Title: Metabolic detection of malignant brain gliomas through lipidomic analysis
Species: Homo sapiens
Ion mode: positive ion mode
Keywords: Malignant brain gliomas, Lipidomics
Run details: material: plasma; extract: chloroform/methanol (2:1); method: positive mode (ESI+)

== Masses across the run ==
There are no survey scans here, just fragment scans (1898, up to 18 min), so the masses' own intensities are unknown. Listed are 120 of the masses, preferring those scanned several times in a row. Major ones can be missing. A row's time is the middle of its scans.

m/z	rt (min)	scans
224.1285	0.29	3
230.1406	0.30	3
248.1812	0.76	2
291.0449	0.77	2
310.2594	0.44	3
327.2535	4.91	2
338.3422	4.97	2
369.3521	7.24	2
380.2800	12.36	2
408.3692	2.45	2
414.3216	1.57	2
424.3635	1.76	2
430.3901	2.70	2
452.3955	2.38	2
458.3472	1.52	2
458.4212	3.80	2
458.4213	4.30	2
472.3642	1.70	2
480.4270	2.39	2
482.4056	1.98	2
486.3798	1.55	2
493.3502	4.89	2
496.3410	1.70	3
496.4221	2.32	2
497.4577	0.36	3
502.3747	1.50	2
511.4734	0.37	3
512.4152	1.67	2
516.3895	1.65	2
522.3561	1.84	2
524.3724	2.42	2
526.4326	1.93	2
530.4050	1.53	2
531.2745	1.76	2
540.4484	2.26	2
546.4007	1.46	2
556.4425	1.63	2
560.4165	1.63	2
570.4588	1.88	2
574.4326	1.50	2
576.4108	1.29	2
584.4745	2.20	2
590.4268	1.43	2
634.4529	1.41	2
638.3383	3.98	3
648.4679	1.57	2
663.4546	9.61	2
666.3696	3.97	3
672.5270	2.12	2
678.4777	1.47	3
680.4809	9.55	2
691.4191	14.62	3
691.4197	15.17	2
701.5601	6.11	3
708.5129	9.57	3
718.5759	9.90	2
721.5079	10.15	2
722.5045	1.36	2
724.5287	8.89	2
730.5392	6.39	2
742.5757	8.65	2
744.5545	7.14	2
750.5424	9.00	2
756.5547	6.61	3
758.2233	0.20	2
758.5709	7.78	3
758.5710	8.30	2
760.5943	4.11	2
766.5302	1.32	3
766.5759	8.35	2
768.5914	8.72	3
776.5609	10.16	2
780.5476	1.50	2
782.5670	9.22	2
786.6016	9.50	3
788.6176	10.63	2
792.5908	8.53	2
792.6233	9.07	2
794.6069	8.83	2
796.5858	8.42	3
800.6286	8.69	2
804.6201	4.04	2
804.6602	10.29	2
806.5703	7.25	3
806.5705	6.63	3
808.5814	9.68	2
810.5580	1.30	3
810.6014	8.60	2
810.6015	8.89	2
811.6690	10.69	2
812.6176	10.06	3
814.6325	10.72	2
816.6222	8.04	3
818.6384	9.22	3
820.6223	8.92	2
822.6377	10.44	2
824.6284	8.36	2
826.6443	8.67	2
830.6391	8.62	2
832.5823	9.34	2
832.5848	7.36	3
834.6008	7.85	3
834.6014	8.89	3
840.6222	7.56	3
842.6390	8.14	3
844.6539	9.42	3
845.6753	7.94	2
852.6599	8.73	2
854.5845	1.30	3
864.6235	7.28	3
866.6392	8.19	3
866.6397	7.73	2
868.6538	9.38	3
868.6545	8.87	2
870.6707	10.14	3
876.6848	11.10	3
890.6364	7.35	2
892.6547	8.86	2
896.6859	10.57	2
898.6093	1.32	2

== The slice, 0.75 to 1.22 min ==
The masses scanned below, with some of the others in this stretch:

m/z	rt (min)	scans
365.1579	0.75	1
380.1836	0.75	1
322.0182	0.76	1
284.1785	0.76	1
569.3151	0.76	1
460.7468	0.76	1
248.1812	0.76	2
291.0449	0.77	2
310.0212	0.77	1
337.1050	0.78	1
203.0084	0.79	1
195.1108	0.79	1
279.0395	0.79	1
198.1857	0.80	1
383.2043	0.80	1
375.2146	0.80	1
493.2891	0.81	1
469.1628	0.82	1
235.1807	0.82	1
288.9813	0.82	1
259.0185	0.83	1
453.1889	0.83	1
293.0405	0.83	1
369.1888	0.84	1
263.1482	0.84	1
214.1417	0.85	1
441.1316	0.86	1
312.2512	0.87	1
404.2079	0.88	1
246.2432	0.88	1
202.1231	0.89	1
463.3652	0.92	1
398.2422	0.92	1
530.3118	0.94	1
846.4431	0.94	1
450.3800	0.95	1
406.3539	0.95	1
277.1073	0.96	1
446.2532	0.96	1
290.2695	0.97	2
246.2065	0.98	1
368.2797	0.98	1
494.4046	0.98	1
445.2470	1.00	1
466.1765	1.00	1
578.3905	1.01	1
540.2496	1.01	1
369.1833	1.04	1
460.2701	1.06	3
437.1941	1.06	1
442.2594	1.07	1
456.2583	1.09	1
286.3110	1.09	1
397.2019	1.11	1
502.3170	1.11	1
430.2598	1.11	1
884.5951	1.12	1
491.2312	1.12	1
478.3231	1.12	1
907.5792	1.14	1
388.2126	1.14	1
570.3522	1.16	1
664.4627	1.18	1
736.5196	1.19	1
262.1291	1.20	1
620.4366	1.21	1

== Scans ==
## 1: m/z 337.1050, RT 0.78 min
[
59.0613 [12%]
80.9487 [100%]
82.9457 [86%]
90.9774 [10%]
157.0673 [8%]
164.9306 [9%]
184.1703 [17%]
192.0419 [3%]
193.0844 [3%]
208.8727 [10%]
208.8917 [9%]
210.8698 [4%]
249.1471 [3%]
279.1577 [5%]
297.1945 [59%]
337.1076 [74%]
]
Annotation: Tentative composition C18H18NaO5+. This spectrum alone may not be enough to confirm it. Some main peaks are unassigned, so the spectrum may be mixed.

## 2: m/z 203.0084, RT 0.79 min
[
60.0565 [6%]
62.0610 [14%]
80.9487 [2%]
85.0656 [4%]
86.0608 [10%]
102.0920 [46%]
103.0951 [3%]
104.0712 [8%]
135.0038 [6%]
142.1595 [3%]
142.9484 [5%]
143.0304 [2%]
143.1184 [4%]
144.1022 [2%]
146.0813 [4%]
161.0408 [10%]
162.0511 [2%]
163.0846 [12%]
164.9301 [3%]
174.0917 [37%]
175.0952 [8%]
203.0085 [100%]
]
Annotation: No confident match or formula.

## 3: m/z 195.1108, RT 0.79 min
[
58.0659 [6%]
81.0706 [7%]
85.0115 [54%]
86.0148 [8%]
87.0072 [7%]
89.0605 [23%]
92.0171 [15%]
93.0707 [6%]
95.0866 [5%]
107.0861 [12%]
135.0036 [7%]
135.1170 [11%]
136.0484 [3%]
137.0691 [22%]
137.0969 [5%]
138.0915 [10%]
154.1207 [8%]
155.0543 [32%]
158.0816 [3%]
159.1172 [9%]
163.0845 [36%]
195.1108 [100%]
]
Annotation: Losses from the precursor: CH4O to 163.0845. By mass alone: 89.0605 C4H9O2+, 81.0706 C6H9+, 58.0659 C3H8N+. Possible markers: 89.0605 (polyethylene glycol unit).

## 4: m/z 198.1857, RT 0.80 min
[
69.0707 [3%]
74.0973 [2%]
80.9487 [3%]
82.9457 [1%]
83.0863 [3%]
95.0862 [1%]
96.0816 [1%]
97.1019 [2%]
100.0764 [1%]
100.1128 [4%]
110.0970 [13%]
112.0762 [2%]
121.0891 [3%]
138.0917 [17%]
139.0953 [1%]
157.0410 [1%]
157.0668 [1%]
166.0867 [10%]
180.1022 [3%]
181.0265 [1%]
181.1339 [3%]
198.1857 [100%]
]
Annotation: Tentative composition C12H24NO+.

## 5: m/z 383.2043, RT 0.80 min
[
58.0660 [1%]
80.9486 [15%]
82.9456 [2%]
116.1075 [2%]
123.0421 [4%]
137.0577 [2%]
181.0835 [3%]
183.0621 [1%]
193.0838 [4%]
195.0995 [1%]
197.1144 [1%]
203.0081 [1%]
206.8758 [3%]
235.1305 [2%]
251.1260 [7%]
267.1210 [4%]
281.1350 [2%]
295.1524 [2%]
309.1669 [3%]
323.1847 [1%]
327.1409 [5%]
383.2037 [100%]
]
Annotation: Tentative composition C18H32NaO7+.

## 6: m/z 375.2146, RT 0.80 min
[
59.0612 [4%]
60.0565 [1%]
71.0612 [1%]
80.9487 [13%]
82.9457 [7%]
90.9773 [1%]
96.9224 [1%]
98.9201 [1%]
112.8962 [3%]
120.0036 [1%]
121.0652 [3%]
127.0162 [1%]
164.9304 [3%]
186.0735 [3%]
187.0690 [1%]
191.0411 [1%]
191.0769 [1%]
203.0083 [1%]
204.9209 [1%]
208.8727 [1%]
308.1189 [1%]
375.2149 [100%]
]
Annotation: Tentative composition C20H32NaO5+. This scan alone may not settle the call.

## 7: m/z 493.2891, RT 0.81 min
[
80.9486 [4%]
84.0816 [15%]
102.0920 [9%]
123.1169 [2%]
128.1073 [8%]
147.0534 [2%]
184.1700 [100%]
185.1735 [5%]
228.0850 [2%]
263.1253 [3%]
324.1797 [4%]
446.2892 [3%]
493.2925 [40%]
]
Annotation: By mass alone: 128.1073 C7H14NO+, 102.0920 C5H12NO+, 84.0816 C5H10N+.

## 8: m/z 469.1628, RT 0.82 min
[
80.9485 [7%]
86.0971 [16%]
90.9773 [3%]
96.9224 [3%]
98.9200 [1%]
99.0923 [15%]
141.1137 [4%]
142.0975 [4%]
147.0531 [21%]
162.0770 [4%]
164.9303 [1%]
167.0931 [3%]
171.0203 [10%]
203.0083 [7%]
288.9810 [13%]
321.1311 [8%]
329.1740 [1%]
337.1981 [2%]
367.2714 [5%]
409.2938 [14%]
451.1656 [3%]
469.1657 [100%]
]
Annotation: By mass alone: 167.0931 C7H11N4O+, 162.0770 C6H12NO4+, 141.1137 C6H13N4+, 99.0923 C5H11N2+, 86.0971 C5H12N+. Possible markers: 86.0971 (leucine or isoleucine immonium).

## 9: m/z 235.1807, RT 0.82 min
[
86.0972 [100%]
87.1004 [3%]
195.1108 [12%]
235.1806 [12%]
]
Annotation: Ion C14H23N2O+, likely [M+H]+ of C14H22N2O; structure open. Estimated probability 0.98.
Assigned peaks: 235.1806: precursor; 86.0972: C5H12N+ loss of C9H11NO

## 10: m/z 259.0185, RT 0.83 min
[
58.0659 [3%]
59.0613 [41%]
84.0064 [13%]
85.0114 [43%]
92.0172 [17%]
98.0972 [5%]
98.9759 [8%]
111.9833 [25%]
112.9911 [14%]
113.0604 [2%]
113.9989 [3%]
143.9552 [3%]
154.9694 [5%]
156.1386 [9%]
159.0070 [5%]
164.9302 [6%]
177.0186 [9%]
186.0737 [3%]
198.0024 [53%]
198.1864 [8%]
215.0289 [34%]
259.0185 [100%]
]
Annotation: Ion C7H12N2NaO3S2+, likely [M+Na]+ of C7H12N2O3S2; structure open. Estimated probability 0.71.
Structure candidates for C7H12N2O3S2 [M+Na]+, most likely first: NC(=O)CSSCC=CCOC(N)=O (in silico), p=0.12; not listed, p=0.88
Assigned peaks: 259.0185: precursor; 215.0289: C6H12N2NaOS2+ loss of CO2; 198.0024: C6H9NNaOS2+ loss of CH3NO2; 143.9552: C2H3NNaOS2+ loss of C5H9NO2; 113.9989: C2H5NNaOS+ loss of C5H7NO2S; 113.0604: C6H9O2+ loss of CH3N2NaOS2; 111.9833: C2H3NNaOS+ loss of C5H9NO2S; 98.0972: C6H12N+ loss of CNNaO3S2; 92.0172: C2H6NOS+ loss of C5H6NNaO2S; 85.0114: C4H5S+ loss of C3H7N2NaO3S; 84.0064: CH3NNaO2+ loss of C6H9NOS2; 59.0613: C2H7N2+ loss of C5H5NaO3S2; 58.0659: C3H8N+

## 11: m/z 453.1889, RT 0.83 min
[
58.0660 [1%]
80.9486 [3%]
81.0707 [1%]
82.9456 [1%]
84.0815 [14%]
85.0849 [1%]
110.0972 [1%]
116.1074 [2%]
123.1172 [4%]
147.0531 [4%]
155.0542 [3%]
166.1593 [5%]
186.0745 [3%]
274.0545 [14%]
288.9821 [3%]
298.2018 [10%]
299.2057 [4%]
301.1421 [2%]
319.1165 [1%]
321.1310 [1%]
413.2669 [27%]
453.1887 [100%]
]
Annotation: By mass alone: 166.1593 C11H20N+, 123.1172 C9H15+, 116.1074 C6H14NO+, 84.0815 C5H10N+. Possible markers: 84.0815 (lysine or pipecolate immonium).

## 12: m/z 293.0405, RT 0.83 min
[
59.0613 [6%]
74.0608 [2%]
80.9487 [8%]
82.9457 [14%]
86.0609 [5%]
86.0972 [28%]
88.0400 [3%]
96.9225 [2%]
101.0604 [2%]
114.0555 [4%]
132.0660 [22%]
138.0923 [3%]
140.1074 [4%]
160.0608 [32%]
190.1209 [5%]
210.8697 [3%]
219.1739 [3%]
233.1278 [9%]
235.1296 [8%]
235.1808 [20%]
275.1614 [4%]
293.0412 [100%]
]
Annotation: By mass alone: 114.0555 C5H8NO2+, 88.0400 C3H6NO2+, 86.0972 C5H12N+, 86.0609 C4H8NO+, 74.0608 C3H8NO+. Possible markers: 86.0972 (leucine or isoleucine immonium).

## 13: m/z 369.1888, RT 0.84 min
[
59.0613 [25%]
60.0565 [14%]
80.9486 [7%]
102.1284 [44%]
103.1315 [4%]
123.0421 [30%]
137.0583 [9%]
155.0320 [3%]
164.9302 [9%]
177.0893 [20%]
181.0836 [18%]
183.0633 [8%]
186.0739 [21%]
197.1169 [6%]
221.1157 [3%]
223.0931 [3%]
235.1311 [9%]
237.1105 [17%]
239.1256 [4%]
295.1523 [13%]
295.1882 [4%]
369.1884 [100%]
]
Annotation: By mass alone: 102.1284 C6H16N+.

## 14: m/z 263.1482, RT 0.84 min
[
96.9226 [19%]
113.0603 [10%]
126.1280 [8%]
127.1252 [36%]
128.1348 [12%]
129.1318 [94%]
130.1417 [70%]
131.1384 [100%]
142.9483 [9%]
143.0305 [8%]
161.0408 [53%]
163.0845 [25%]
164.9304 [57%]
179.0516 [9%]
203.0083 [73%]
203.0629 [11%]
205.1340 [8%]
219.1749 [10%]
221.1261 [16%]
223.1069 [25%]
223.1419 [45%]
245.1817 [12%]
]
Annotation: By mass alone: 126.1280 C8H16N+, 113.0603 C6H9O2+.

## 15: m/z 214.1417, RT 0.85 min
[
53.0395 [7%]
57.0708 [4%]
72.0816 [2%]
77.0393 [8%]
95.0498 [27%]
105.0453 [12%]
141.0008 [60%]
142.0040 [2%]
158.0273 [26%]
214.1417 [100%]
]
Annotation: The ion is C9H21NNaO3+. This ion alone may not settle the call.

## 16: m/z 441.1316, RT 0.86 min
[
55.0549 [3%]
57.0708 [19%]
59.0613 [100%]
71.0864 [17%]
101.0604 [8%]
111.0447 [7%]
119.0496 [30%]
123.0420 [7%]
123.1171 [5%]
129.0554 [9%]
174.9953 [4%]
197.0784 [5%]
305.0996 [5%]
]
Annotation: By mass alone: 129.0554 C6H9O3+, 111.0447 C6H7O2+, 101.0604 C5H9O2+, 71.0864 C5H11+.

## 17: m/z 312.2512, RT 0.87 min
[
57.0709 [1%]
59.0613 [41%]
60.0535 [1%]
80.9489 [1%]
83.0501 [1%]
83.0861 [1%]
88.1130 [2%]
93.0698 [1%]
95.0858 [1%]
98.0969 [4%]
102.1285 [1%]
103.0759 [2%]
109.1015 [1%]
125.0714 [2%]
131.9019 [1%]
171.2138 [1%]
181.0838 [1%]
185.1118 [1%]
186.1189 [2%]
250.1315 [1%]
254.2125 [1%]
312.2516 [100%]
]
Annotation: The ion is C16H35NNaO3+. This ion alone may not settle the call.

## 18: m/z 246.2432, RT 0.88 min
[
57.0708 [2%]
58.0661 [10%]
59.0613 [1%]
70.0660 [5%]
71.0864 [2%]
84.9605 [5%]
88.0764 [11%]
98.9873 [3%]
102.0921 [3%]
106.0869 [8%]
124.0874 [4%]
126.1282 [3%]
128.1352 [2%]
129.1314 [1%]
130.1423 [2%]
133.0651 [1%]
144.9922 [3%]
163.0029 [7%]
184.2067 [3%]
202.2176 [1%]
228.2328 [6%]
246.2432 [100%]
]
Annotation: Ion C14H32NO2+, likely [M+H]+ of C14H31NO2; structure open. Estimated probability 0.88.
Structure candidates, most likely first: 2-[decyl(2-hydroxyethyl)amino]ethanol, CCCCCCCCCCN(CCO)CCO as [M+H]+, p=0.39; Myristic acid, CCCCCCCCCCCCCC(=O)O as [M+NH4]+, p=0.23; not listed, p=0.38
Assigned peaks: 246.2432: precursor; 228.2328: C14H30NO+ loss of H2O; 202.2176: C12H28NO+ loss of C2H4O; 184.2067: C12H26N+ loss of C2H6O2; 126.1282: C8H16N+; 106.0869: C4H12NO2+ loss of C10H20; 102.0921: C5H12NO+ loss of C9H20O; 88.0764: C4H10NO+ loss of C10H22O; 71.0864: C5H11+ loss of C9H21NO2; 70.0660: C4H8N+; 58.0661: C3H8N+ loss of C11H24O2; 57.0708: C4H9+ loss of C10H23NO2

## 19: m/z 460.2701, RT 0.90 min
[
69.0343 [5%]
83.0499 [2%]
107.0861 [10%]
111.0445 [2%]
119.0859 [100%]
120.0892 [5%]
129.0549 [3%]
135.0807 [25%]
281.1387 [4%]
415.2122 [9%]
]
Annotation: Candidate ion formulas, none certain: C26H38NO6+ 0.87. Under C26H38NO6+: peaks explained: 415.2122 C24H31O6+, 135.0807 C9H11O+, 119.0859 C9H11+, 107.0861 C8H11+, 69.0343 C4H5O+.

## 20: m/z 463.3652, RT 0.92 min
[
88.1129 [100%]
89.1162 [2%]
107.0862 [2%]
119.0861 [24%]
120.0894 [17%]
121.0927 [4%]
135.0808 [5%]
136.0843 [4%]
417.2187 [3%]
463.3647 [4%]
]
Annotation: Candidate ion formulas, none certain: C26H47N4O3+ 0.60. If right, neutral C26H46N4O3, [M+H]+. Under C26H47N4O3+: assigned product ions: 135.0808 C9H11O+, 119.0861 C9H11+, 88.1129 C5H14N+.

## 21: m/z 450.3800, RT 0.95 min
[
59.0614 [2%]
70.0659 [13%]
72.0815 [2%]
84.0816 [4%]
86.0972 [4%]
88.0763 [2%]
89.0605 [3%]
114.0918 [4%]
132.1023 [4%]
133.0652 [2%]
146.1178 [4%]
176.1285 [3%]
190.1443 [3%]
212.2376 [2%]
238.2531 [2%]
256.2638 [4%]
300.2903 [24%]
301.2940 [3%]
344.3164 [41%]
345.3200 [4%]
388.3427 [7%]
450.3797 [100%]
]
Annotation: The ion is C24H52NO6+. Estimated probability 0.98.
Assigned peaks: 450.3797: precursor; 388.3427: C22H46NO4+ loss of C2H6O2; 344.3164: C20H42NO3+ loss of C4H10O3; 300.2903: C18H38NO2+ loss of C6H14O4; 256.2638: C16H34NO+ loss of C8H18O5; 238.2531: C16H32N+; 212.2376: C14H30N+; 190.1443: C9H20NO3+; 176.1285: C8H18NO3+; 146.1178: C7H16NO2+; 133.0652: C9H9O+; 132.1023: C6H14NO2+; 114.0918: C6H12NO+; 88.0763: C4H10NO+; 86.0972: C5H12N+; 84.0816: C5H10N+; 72.0815: C4H10N+; 70.0659: C4H8N+

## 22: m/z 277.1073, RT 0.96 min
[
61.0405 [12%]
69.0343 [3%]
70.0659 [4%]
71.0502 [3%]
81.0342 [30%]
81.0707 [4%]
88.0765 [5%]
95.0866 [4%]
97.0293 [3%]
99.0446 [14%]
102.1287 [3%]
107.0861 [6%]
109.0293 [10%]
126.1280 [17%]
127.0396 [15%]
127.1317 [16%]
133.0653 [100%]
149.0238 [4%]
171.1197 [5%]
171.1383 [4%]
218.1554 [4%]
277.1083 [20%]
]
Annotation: The ion is C15H17O5+. Estimated probability 1.00.
Assigned peaks: 277.1083: precursor; 149.0238: C8H5O3+ loss of C7H12O2; 133.0653: C9H9O+ loss of C6H8O4; 127.0396: C6H7O3+ loss of C9H10O2; 109.0293: C6H5O2+ loss of C9H12O3; 107.0861: C8H11+ loss of C7H6O5; 99.0446: C5H7O2+ loss of C10H10O3; 81.0342: C5H5O+ loss of C10H12O4

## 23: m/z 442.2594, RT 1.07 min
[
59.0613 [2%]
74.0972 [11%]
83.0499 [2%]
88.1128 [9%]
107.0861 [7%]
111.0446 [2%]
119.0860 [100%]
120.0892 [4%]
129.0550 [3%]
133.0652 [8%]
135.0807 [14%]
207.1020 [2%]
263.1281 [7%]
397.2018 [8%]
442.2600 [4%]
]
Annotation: The ion is best explained as C26H36NO5+.
Assigned peaks: 442.2600: precursor; 397.2018: C24H29O5+ loss of C2H7N; 263.1281: C15H19O4+ loss of C11H17NO; 135.0807: C9H11O+; 133.0652: C9H9O+; 119.0860: C9H11+; 107.0861: C8H11+; 88.1128: C5H14N+; 74.0972: C4H12N+

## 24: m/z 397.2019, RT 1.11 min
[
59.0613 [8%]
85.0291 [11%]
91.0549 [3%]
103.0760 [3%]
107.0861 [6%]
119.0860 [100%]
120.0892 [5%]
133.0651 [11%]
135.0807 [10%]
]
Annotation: The ion is C24H29O5+. Estimated probability 0.96.
Assigned peaks: 135.0807: C9H11O+; 133.0651: C9H9O+; 119.0860: C9H11+; 107.0861: C8H11+; 85.0291: C4H5O2+

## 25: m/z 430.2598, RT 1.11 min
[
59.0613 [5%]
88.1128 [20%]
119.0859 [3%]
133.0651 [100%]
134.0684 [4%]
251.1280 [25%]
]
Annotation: Formula only (level 4): ion C25H36NO5+; adduct uncertain.
Assigned peaks: 251.1280: C14H19O4+ loss of C11H17NO; 133.0651: C9H9O+; 88.1128: C5H14N+

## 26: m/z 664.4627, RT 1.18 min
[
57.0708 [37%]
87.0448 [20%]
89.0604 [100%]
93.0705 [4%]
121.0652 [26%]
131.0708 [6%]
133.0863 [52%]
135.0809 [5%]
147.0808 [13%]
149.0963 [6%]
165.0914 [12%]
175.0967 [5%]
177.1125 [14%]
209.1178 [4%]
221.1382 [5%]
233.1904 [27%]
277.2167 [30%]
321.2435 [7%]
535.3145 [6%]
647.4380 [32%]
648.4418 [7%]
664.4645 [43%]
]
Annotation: Ion C34H66NO11+, likely [M+NH4]+ of C34H62O11; structure open. Estimated probability 1.00. Class: Benzene and substituted derivatives.
Structure candidates for C34H62O11 [M+NH4]+, most likely first: Oxtoxynol-10, CC(C)(C)CC(C)(C)c1ccc(OCCOCCOCCOCCOCCOCCOCCOCCOCCOCCO)cc1, p=0.48; CCCCCCCCc1ccc(OCCOCCOCCOCCOCCOCCOCCOCCOCCOCCO)cc1, p=0.10; not listed, p=0.42
Assigned peaks: 664.4645: precursor; 647.4380: C34H63O11+ loss of NH3; 535.3145: C26H47O11+ loss of C8H19N; 321.2435: C20H33O3+; 277.2167: C18H29O2+; 233.1904: C16H25O+; 177.1125: C8H17O4+; 175.0967: C8H15O4+; 165.0914: C10H13O2+; 149.0963: C10H13O+; 147.0808: C10H11O+; 135.0809: C9H11O+; 133.0863: C6H13O3+; 131.0708: C6H11O3+; 121.0652: C8H9O+; 89.0604: C4H9O2+; 87.0448: C4H7O2+; 57.0708: C4H9+

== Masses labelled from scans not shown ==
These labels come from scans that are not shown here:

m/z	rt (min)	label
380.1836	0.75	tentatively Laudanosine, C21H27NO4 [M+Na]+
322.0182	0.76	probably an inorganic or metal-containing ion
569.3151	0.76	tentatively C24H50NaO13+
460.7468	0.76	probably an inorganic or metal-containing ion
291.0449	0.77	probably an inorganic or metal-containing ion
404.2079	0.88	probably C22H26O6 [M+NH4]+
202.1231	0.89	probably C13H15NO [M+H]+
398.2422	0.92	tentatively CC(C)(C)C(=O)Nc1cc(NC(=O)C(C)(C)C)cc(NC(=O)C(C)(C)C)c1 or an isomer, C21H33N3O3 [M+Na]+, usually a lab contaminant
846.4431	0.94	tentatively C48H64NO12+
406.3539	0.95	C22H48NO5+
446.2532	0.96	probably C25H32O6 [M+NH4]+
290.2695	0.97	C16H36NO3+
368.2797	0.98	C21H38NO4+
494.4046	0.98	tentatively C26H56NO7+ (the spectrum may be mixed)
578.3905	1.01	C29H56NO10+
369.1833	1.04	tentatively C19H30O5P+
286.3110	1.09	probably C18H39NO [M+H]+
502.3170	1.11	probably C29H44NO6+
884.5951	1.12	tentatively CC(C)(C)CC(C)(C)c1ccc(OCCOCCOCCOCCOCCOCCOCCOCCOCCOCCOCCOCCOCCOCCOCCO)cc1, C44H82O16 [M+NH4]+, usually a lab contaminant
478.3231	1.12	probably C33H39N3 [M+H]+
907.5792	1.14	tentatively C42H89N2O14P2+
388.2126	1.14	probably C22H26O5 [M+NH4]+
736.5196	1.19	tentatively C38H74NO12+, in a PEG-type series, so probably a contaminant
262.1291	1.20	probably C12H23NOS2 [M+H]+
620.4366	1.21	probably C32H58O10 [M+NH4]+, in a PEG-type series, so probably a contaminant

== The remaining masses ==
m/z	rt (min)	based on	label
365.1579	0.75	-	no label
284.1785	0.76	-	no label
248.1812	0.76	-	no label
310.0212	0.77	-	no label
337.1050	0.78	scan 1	tentatively C18H18NaO5+ (the spectrum may be mixed)
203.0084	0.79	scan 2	no label
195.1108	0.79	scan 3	no label
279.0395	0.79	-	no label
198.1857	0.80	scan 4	tentatively C12H24NO+
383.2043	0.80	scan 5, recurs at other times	tentatively C18H32NaO7+ (perhaps background, or a peak's tail)
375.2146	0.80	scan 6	tentatively C20H32NaO5+
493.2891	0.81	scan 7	no label
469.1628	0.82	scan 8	no label
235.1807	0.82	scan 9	probably C14H22N2O [M+H]+
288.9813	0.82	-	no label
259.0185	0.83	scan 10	probably C7H12N2O3S2 [M+Na]+
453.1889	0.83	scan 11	no label
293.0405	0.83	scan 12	no label
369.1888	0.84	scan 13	no label
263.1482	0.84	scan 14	no label
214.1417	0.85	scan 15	probably C9H21NNaO3+
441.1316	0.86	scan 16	no label
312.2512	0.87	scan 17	probably C16H35NNaO3+
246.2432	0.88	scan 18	probably C14H31NO2 [M+H]+
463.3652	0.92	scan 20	no label
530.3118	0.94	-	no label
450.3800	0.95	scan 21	C24H52NO6+
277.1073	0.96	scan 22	C15H17O5+
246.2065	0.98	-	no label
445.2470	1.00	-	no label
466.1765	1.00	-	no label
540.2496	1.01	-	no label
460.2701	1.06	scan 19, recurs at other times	no label (perhaps background, or a peak's tail)
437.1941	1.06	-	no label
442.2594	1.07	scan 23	C26H36NO5+
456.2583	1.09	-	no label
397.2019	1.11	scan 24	C24H29O5+
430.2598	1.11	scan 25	C25H36NO5+
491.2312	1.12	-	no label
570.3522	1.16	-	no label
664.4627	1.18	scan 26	probably C34H62O11 [M+NH4]+, in a PEG-type series, so probably a contaminant